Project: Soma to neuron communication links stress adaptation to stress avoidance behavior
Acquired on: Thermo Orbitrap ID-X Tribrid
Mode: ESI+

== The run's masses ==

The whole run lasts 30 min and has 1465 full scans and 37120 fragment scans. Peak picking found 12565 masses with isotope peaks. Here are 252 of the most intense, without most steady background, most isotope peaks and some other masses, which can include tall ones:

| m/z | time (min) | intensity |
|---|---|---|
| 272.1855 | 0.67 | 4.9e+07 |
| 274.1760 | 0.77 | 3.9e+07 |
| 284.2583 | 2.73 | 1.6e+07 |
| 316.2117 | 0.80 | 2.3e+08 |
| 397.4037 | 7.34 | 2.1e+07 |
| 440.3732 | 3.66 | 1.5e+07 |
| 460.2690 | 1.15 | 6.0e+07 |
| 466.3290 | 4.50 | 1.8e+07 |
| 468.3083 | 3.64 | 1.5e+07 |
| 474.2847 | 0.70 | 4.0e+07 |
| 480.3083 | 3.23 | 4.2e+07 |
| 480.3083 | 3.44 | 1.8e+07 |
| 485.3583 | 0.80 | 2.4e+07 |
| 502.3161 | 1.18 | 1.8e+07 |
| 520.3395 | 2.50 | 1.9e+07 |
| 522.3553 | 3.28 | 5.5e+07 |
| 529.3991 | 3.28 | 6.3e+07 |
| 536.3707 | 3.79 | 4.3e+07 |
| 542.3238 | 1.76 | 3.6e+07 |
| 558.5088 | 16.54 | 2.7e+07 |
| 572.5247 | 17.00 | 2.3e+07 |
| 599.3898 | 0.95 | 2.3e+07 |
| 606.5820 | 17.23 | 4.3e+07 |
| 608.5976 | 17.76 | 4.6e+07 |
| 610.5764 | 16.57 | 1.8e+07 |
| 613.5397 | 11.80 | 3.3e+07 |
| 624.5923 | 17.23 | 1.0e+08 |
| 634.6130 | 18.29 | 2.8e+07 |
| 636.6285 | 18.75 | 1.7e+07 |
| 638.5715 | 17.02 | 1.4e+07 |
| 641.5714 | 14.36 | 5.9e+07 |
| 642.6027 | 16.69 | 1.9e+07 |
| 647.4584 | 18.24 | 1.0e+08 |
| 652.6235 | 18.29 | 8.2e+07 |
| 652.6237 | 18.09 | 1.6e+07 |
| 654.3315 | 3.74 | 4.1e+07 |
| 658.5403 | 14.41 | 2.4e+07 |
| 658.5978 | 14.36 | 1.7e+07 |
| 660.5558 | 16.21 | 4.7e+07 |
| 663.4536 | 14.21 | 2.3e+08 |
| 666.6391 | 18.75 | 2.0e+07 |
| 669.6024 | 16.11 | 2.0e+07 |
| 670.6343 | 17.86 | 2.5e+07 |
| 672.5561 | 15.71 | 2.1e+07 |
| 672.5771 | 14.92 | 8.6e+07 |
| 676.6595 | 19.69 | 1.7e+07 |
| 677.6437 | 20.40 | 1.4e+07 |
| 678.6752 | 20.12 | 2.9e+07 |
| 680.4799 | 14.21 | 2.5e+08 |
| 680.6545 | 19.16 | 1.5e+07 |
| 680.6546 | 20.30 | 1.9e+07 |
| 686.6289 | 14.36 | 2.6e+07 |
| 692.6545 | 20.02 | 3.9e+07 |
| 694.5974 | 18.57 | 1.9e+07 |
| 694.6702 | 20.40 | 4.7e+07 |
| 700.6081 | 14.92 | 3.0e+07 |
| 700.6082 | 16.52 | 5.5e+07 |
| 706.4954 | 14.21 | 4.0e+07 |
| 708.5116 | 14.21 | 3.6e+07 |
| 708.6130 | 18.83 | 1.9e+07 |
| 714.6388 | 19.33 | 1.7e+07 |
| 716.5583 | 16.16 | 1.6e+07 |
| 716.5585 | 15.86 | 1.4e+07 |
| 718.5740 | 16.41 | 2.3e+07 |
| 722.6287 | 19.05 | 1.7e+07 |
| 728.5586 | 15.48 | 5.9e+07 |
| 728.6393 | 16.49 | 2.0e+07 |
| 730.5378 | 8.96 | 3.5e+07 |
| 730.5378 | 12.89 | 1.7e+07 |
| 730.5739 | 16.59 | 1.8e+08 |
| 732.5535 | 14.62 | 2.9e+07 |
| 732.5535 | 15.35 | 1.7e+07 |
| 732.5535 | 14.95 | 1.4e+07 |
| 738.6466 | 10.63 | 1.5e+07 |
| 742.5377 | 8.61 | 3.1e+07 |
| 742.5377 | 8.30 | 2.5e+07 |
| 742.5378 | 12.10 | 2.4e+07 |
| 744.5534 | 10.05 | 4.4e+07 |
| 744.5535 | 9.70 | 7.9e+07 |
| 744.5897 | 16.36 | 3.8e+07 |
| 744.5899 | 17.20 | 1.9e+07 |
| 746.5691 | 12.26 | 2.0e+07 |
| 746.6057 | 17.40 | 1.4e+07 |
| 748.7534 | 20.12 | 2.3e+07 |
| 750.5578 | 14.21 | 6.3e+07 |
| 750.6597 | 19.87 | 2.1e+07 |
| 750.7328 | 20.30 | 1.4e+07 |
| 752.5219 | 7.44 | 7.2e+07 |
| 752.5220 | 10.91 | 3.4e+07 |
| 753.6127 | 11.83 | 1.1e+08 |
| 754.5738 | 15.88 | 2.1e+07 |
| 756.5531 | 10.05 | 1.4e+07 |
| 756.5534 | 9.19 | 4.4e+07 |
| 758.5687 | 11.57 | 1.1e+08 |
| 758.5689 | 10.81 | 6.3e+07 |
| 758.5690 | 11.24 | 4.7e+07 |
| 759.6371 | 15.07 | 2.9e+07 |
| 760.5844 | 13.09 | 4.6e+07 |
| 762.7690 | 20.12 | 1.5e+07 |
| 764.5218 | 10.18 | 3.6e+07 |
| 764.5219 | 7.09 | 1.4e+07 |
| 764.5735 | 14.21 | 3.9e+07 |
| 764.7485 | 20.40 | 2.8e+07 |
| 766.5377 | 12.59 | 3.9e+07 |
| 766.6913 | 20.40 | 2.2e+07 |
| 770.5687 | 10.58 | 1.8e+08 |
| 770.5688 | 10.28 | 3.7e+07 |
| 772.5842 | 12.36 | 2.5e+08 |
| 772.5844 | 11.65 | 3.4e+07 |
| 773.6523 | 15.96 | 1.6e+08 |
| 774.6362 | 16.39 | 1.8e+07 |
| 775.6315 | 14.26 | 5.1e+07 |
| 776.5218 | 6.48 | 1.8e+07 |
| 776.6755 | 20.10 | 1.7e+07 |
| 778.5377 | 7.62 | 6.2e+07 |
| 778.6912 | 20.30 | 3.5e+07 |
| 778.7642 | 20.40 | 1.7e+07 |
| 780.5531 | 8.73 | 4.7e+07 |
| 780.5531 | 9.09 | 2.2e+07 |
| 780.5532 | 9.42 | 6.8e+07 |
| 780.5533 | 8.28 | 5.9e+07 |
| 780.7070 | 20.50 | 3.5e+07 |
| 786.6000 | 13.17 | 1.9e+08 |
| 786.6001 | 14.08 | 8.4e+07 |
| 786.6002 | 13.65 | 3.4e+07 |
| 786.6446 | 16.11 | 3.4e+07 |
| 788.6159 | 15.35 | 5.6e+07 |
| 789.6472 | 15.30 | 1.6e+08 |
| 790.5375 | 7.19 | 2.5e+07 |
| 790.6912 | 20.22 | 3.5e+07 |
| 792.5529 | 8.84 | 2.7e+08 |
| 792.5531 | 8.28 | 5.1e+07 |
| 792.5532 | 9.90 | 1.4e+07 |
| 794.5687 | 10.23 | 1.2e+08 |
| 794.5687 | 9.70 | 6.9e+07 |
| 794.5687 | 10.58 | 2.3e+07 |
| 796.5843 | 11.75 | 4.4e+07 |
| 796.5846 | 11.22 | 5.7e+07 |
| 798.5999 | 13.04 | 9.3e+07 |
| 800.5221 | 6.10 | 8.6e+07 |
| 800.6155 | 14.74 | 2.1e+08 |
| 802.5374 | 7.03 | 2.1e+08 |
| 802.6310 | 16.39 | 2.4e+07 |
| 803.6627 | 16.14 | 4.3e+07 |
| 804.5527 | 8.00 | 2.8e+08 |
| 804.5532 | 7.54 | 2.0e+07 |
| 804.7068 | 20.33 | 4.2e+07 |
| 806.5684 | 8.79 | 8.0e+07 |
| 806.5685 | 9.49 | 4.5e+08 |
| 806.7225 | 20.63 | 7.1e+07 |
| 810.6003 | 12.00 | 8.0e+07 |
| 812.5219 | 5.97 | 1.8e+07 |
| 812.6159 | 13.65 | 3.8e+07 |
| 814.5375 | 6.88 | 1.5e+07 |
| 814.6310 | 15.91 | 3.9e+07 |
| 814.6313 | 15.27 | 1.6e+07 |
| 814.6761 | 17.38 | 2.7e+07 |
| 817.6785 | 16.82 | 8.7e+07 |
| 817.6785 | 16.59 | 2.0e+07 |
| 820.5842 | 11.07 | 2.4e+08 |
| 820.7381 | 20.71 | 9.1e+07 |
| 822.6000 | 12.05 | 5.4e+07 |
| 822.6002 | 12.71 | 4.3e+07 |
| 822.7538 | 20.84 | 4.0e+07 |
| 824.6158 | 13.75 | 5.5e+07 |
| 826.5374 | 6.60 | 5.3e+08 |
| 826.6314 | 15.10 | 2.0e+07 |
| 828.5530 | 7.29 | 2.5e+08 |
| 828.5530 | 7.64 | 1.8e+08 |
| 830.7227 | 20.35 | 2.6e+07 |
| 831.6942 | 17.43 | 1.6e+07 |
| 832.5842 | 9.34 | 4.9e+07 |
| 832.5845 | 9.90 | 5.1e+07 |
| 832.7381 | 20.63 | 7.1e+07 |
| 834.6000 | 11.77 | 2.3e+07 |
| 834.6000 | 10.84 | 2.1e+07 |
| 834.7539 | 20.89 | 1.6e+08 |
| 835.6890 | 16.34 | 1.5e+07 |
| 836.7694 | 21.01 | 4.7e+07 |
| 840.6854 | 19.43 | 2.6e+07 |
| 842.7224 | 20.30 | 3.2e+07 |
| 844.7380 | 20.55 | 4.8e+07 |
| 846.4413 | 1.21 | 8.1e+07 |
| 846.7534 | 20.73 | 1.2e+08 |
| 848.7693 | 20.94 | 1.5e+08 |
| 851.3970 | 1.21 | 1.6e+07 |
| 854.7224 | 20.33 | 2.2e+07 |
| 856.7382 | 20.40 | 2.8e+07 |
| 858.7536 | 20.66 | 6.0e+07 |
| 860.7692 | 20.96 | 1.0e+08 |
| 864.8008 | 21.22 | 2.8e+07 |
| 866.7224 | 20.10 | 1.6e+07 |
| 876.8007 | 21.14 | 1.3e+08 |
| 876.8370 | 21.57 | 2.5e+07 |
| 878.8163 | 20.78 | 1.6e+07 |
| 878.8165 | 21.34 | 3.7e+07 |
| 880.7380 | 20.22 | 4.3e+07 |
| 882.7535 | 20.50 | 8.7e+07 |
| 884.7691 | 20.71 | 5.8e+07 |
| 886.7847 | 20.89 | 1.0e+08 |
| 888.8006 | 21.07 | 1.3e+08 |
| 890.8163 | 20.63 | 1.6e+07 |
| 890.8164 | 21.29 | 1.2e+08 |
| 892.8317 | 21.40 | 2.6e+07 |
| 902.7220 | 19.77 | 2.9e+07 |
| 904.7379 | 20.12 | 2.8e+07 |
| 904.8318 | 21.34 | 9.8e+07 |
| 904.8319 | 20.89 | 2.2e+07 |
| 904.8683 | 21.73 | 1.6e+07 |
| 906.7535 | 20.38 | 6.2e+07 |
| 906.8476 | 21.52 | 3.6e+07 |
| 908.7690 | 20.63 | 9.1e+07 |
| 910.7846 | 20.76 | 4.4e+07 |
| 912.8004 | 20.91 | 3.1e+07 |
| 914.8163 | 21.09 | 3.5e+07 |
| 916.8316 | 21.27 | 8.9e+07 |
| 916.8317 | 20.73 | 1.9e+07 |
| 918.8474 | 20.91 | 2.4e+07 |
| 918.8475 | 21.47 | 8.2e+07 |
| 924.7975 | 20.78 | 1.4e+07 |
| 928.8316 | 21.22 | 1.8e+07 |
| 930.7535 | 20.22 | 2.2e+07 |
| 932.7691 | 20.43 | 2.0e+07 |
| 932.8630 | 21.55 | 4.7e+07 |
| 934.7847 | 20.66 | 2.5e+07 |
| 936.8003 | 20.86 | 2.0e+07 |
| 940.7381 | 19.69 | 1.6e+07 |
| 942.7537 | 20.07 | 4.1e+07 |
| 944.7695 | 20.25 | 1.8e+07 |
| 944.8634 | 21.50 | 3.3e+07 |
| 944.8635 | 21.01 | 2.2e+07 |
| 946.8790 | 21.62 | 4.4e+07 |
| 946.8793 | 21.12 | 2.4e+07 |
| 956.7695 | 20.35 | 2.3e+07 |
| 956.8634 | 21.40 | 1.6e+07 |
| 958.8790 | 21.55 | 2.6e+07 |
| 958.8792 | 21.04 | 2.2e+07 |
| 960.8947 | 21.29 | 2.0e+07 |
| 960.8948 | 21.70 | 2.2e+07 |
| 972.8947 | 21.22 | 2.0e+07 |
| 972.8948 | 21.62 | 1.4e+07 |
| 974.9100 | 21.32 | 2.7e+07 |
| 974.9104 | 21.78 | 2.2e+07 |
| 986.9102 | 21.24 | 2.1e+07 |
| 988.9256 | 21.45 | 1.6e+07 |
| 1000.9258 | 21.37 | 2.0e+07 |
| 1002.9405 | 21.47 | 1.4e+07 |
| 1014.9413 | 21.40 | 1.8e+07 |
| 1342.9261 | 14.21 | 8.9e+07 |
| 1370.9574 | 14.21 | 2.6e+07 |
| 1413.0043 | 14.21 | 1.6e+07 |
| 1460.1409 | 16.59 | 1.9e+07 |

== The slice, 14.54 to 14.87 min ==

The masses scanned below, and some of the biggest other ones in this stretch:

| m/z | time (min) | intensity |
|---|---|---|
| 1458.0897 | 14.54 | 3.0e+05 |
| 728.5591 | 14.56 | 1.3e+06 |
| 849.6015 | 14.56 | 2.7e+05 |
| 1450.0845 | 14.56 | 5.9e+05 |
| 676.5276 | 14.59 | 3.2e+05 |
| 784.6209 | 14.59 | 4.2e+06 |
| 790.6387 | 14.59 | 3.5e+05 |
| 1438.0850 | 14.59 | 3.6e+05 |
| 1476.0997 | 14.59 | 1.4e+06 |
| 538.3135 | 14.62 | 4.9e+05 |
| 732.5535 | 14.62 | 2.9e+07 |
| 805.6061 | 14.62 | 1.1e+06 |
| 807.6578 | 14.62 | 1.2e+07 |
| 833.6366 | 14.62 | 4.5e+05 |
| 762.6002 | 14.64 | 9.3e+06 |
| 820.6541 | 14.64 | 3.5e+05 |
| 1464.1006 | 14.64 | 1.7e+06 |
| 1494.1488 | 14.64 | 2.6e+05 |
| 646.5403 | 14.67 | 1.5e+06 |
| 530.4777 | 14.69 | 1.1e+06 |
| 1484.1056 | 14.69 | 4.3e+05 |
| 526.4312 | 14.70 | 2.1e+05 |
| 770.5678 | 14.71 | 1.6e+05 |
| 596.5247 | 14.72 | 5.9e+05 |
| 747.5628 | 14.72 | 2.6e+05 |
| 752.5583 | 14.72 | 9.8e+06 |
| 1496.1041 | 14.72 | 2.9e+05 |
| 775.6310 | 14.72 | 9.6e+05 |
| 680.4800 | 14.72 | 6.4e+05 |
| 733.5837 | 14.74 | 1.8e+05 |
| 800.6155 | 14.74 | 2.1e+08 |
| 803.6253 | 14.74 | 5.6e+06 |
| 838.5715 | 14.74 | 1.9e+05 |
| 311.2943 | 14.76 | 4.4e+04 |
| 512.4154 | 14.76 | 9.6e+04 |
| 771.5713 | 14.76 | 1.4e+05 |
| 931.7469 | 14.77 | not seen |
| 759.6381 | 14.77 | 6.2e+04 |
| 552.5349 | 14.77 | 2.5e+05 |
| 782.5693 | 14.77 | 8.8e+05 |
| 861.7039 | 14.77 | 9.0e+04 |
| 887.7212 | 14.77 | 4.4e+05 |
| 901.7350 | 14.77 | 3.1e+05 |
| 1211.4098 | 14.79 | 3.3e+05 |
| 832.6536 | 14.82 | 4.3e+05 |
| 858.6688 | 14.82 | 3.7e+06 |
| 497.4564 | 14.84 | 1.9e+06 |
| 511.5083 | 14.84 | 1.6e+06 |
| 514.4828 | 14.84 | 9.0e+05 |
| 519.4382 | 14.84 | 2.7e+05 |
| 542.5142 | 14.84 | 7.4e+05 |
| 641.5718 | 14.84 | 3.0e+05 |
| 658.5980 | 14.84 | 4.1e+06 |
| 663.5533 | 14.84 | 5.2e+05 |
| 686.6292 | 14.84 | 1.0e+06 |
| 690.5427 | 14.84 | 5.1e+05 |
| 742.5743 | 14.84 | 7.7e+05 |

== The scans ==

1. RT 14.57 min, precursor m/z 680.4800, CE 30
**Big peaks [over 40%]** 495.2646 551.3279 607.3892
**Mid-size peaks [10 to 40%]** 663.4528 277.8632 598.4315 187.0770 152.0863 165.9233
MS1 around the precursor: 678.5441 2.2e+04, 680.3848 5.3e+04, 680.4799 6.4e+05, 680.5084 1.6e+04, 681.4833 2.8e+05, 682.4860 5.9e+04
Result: Peaks explained: 663.4528 C42H64O4P+, 607.3892 C38H56O4P+, 551.3279 C34H48O4P+, 495.2646 C30H40O4P+. Tentatively Tris(2,4-di-tert-butylphenyl)phosphate, CC(C)(C)c1ccc(OP(=O)(Oc2ccc(C(C)(C)C)cc2C(C)(C)C)Oc2ccc(C(C)(C)C)cc2C(C)(C)C)c(C(C)(C)C)c1 (C42H63O4P, [M+NH4]+). (p = 0.69).
Candidates for C42H63O4P [M+NH4]+, with the chance of each: Tris(2,4-di-tert-butylphenyl)phosphate, CC(C)(C)c1ccc(OP(=O)(Oc2ccc(C(C)(C)C)cc2C(C)(C)C)Oc2ccc(C(C)(C)C)cc2C(C)(C)C)c(C(C)(C)C)c1: 0.69; tris(3,5-ditert-butylphenyl) phosphate, CC(C)(C)c1cc(OP(=O)(Oc2cc(C(C)(C)C)cc(C(C)(C)C)c2)Oc2cc(C(C)(C)C)cc(C(C)(C)C)c2)cc(C(C)(C)C)c1: 0.04; not listed: 0.27

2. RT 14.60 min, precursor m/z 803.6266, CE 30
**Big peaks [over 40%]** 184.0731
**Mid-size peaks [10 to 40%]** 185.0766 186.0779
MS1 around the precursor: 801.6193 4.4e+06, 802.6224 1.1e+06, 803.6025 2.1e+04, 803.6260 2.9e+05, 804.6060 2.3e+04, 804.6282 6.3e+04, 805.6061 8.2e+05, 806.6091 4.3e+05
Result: A weak lead: PC 36:2, C44H84NO8P, [M+NH4]+. Another ion of the same compound would help confirm this. (p = 0.58)

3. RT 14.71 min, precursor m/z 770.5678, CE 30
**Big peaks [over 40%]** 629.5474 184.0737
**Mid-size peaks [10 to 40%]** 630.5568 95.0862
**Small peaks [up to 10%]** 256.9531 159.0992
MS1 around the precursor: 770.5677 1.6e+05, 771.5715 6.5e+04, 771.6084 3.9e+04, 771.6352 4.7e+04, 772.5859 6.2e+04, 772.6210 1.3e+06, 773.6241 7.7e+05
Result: Ion formula C43H81NO8P+; adduct and structure open. (p = 1.00)

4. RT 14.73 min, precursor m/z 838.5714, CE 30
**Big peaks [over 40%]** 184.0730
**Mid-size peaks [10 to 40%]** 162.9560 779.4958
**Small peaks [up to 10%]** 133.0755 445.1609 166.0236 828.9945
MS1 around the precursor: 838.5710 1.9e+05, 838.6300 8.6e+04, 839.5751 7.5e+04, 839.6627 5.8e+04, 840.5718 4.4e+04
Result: Tentative composition C45H86KNO8P+.

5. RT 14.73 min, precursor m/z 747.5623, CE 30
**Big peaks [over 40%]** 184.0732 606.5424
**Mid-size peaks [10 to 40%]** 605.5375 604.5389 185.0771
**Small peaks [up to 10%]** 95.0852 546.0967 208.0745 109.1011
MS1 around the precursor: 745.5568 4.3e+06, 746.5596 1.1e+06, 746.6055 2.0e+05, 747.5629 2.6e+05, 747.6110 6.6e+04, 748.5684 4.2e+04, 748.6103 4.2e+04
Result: Tentative composition C40H80N2O8P+. Another ion of the same compound would help confirm this. (p = 0.83)

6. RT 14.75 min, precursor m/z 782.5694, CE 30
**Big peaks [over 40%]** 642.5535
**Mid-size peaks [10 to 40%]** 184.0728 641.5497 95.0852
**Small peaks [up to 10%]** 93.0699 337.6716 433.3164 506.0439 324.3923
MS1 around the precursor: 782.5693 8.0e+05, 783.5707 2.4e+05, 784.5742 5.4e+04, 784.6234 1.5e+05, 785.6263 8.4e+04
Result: Ion formula C44H81NO8P+; adduct and structure open.

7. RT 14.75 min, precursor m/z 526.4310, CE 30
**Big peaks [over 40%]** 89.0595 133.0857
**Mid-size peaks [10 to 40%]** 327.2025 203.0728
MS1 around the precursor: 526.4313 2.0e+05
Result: Tentative composition C27H60NO8+. (p = 0.56)

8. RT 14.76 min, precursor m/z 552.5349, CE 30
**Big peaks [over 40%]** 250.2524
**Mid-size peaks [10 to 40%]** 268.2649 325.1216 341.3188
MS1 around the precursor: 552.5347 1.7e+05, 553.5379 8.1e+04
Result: A weak lead: Cer 35:1;O2, C35H69NO3, [M+H]+. (p = 0.52)

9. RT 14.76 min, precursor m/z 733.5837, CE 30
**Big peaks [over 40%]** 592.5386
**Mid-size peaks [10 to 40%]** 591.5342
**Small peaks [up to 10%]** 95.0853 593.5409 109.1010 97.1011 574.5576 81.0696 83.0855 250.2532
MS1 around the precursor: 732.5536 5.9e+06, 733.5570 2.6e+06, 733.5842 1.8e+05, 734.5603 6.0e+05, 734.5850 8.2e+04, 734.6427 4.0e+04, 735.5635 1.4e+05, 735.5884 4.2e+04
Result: Tentative composition C40H82N2O7P+. The spectrum may be mixed.

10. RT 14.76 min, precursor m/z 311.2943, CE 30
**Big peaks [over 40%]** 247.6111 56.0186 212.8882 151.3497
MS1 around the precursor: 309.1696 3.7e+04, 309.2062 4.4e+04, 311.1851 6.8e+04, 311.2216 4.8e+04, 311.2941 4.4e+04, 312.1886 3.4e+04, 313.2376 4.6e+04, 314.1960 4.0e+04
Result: Tentative composition C20H39O2+. Possibly formed in the source. Some main peaks are unassigned, so the spectrum may be mixed. The spectrum may be mixed.

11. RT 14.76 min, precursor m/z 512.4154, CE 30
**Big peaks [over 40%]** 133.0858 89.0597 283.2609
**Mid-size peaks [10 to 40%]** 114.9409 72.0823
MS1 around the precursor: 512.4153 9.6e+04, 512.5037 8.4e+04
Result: [M+NH4]+ of C26H54O8; a weak lead is Dodecylheptaglycol, CCCCCCCCCCCCOCCOCCOCCOCCOCCOCCOCCO or something close to it. (p = 0.51).
Candidates for C26H54O8 [M+NH4]+, with the chance of each: Dodecylheptaglycol, CCCCCCCCCCCCOCCOCCOCCOCCOCCOCCOCCO: 0.40; CCCCCCOCCOCCOCCOCCOCCOCCOCCOCCCCCC: 0.10; CCCCCCCOCCOCCOCCOCCOCCOCCOCCOCCCCC: 0.08; not listed: 0.42

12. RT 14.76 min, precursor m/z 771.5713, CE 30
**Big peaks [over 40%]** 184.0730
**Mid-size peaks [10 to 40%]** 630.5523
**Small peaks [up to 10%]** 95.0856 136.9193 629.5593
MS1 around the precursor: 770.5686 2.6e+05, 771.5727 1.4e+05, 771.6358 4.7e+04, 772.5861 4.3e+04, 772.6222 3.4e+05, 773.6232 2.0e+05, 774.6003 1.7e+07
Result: Tentative composition C43H81NO8P+. What was isolated is the M+1 isotope of that ion. (p = 0.84)

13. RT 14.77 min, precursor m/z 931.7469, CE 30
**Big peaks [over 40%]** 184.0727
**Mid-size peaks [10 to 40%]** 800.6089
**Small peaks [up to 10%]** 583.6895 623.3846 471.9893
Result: Likely formula C52H100NO9P ([M+NH4]+, ion C52H104N2O9P+). (p = 0.82) Class: Glycerophospholipids.

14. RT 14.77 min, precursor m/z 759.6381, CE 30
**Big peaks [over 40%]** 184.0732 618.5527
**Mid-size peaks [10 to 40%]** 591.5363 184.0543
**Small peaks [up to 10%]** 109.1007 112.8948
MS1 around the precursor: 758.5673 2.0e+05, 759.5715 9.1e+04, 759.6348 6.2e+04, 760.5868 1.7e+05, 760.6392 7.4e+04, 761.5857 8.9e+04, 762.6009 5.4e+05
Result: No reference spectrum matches. No confident formula. Fragments with one fitting formula: 109.1007 C8H13+. The spectrum may be mixed.

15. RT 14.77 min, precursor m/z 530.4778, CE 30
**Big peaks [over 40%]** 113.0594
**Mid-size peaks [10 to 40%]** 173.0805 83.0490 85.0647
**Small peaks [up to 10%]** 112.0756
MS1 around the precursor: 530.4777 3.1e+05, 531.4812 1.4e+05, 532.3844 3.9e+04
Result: Assigned ions: 173.0805 C8H13O4+, 113.0594 C6H9O2+, 83.0490 C5H7O+. Likely formula C31H60O5 ([M+NH4]+, ion C31H64NO5+). (p = 0.88)

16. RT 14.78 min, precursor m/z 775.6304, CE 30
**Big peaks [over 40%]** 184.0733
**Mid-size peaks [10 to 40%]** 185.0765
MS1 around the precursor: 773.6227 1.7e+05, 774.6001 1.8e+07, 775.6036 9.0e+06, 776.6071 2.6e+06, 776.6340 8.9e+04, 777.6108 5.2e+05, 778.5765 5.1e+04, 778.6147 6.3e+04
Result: Probably SM 38:1;O3, C43H88N2O7P, as [M]+. (p = 0.85) The spectrum may be mixed.

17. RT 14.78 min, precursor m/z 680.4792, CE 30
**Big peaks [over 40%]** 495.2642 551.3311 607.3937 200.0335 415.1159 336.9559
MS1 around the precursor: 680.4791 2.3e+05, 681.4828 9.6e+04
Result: Tentative composition C42H67NO4P+. A better scan would help confirm this.

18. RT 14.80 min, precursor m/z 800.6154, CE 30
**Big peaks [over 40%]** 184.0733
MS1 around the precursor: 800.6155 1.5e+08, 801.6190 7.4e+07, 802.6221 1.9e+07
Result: Likely formula C45H86NO8P ([M+H]+, ion C45H87NO8P+). (p = 0.98) Class: Glycerophospholipids.

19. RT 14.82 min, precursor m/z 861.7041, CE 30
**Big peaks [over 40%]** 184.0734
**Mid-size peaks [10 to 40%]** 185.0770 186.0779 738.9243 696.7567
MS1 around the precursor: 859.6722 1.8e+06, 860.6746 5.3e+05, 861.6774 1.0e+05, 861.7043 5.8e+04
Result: Likely formula C48H94NO8P ([M+NH4]+, ion C48H98N2O8P+). (p = 0.82) The spectrum may be mixed.

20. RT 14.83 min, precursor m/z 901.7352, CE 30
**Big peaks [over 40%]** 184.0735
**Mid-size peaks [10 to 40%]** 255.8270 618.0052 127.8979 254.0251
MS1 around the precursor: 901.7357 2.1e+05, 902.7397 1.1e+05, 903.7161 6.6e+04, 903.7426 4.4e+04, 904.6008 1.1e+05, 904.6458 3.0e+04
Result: Tentative composition C51H102N2O8P+.

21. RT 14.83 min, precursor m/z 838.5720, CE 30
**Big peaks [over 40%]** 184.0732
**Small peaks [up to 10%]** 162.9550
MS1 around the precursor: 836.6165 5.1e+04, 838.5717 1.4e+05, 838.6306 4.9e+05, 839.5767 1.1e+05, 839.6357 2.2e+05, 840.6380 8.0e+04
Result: Comes out with scan 18, and the two masses fit one molecule, C45H86NO8P, as [M+H]+ there and [M+K]+ here. So this ion is probably C45H86KNO8P+.

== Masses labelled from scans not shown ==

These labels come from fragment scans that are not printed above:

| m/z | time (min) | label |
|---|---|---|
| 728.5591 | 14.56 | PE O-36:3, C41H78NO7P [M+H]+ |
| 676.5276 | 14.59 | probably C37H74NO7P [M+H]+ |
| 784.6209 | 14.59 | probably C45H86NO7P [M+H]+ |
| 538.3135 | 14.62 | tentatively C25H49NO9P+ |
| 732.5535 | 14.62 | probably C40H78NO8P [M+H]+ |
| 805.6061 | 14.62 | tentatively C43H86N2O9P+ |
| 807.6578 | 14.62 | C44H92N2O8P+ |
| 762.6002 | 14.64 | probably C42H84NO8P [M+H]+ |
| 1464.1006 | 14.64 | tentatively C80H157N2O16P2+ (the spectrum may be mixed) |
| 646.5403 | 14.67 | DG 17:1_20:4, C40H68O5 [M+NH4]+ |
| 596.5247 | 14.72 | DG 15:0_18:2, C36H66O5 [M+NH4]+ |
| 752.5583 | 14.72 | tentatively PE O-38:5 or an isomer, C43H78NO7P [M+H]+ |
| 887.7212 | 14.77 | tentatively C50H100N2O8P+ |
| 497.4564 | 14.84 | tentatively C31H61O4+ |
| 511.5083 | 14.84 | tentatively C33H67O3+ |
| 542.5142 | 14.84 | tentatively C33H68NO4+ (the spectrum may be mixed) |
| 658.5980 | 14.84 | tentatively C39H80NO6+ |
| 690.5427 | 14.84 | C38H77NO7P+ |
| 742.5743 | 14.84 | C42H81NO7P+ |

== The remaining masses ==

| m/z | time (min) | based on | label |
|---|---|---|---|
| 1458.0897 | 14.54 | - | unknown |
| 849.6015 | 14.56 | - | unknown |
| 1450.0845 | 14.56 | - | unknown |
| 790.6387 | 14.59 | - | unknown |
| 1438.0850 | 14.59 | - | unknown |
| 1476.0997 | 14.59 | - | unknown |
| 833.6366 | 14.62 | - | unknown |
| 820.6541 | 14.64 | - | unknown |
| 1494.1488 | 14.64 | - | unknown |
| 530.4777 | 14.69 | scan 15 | probably C31H60O5 [M+NH4]+ |
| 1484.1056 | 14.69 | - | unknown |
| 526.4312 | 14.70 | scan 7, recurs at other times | tentatively C27H60NO8+ (perhaps background, or a peak's tail) |
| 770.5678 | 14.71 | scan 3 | C43H81NO8P+ |
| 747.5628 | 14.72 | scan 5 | tentatively C40H80N2O8P+ |
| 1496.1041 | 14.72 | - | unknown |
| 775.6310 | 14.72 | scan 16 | likely SM 38:1;O3, C43H88N2O7P [M]+ (the spectrum may be mixed) |
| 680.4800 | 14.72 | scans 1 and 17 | tentatively Tris(2,4-di-tert-butylphenyl)phosphate, C42H63O4P [M+NH4]+, usually a lab contaminant |
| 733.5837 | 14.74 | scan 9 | tentatively C40H82N2O7P+ (the spectrum may be mixed) |
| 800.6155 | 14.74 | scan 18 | probably C45H86NO8P [M+H]+ |
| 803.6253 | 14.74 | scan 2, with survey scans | probably an isotope peak of 800.6155, and not the ion that its scan alone suggests |
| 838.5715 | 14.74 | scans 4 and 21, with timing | probably [M+K]+ of the molecule that gives 800.6155 (C45H86NO8P) |
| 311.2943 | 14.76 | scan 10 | tentatively C20H39O2+ (the spectrum may be mixed) |
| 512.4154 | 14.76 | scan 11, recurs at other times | tentatively Dodecylheptaglycol or an isomer, C26H54O8 [M+NH4]+, usually a lab contaminant (perhaps background, or a peak's tail) |
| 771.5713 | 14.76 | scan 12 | perhaps an isotope peak of C43H81NO8P+ |
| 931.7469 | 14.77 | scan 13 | probably C52H100NO9P [M+NH4]+ (not in the survey scan, so doubtful) |
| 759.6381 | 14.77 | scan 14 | unknown |
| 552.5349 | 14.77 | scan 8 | tentatively Cer 35:1;O2, C35H69NO3 [M+H]+ |
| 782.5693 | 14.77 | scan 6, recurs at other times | probably C44H81NO8P+ (perhaps background, or a peak's tail) |
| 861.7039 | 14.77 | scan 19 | probably C48H94NO8P [M+NH4]+ (the spectrum may be mixed) |
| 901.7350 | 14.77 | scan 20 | tentatively C51H102N2O8P+ |
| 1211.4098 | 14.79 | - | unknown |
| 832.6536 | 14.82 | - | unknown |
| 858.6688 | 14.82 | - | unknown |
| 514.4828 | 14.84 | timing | probably [M+NH4]+ of the molecule that gives 497.4564 (tentatively C31H60O4) |
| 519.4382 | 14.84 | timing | probably [M+Na]+ of the molecule that gives 497.4564 (tentatively C31H60O4) |
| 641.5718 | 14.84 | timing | probably [M+H]+ of the molecule that gives 658.5980 (tentatively C39H76O6) |
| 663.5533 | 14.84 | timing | probably [M+Na]+ of the molecule that gives 658.5980 (tentatively C39H76O6) |
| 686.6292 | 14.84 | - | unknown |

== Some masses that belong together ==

- At 14.74 min, 2 masses probably come from one molecule, C45H86NO8P: 800.6155 [M+H]+ and 838.5715 [M+K]+.
- At 14.84 min, 3 masses probably come from one molecule, C39H76O6: 658.5980 [M+NH4]+, 641.5718 [M+H]+ and 663.5533 [M+Na]+.
- At 14.84 min, 3 masses probably come from one molecule, C31H60O4: 497.4564 [M+H]+, 519.4382 [M+Na]+ and 514.4828 [M+NH4]+.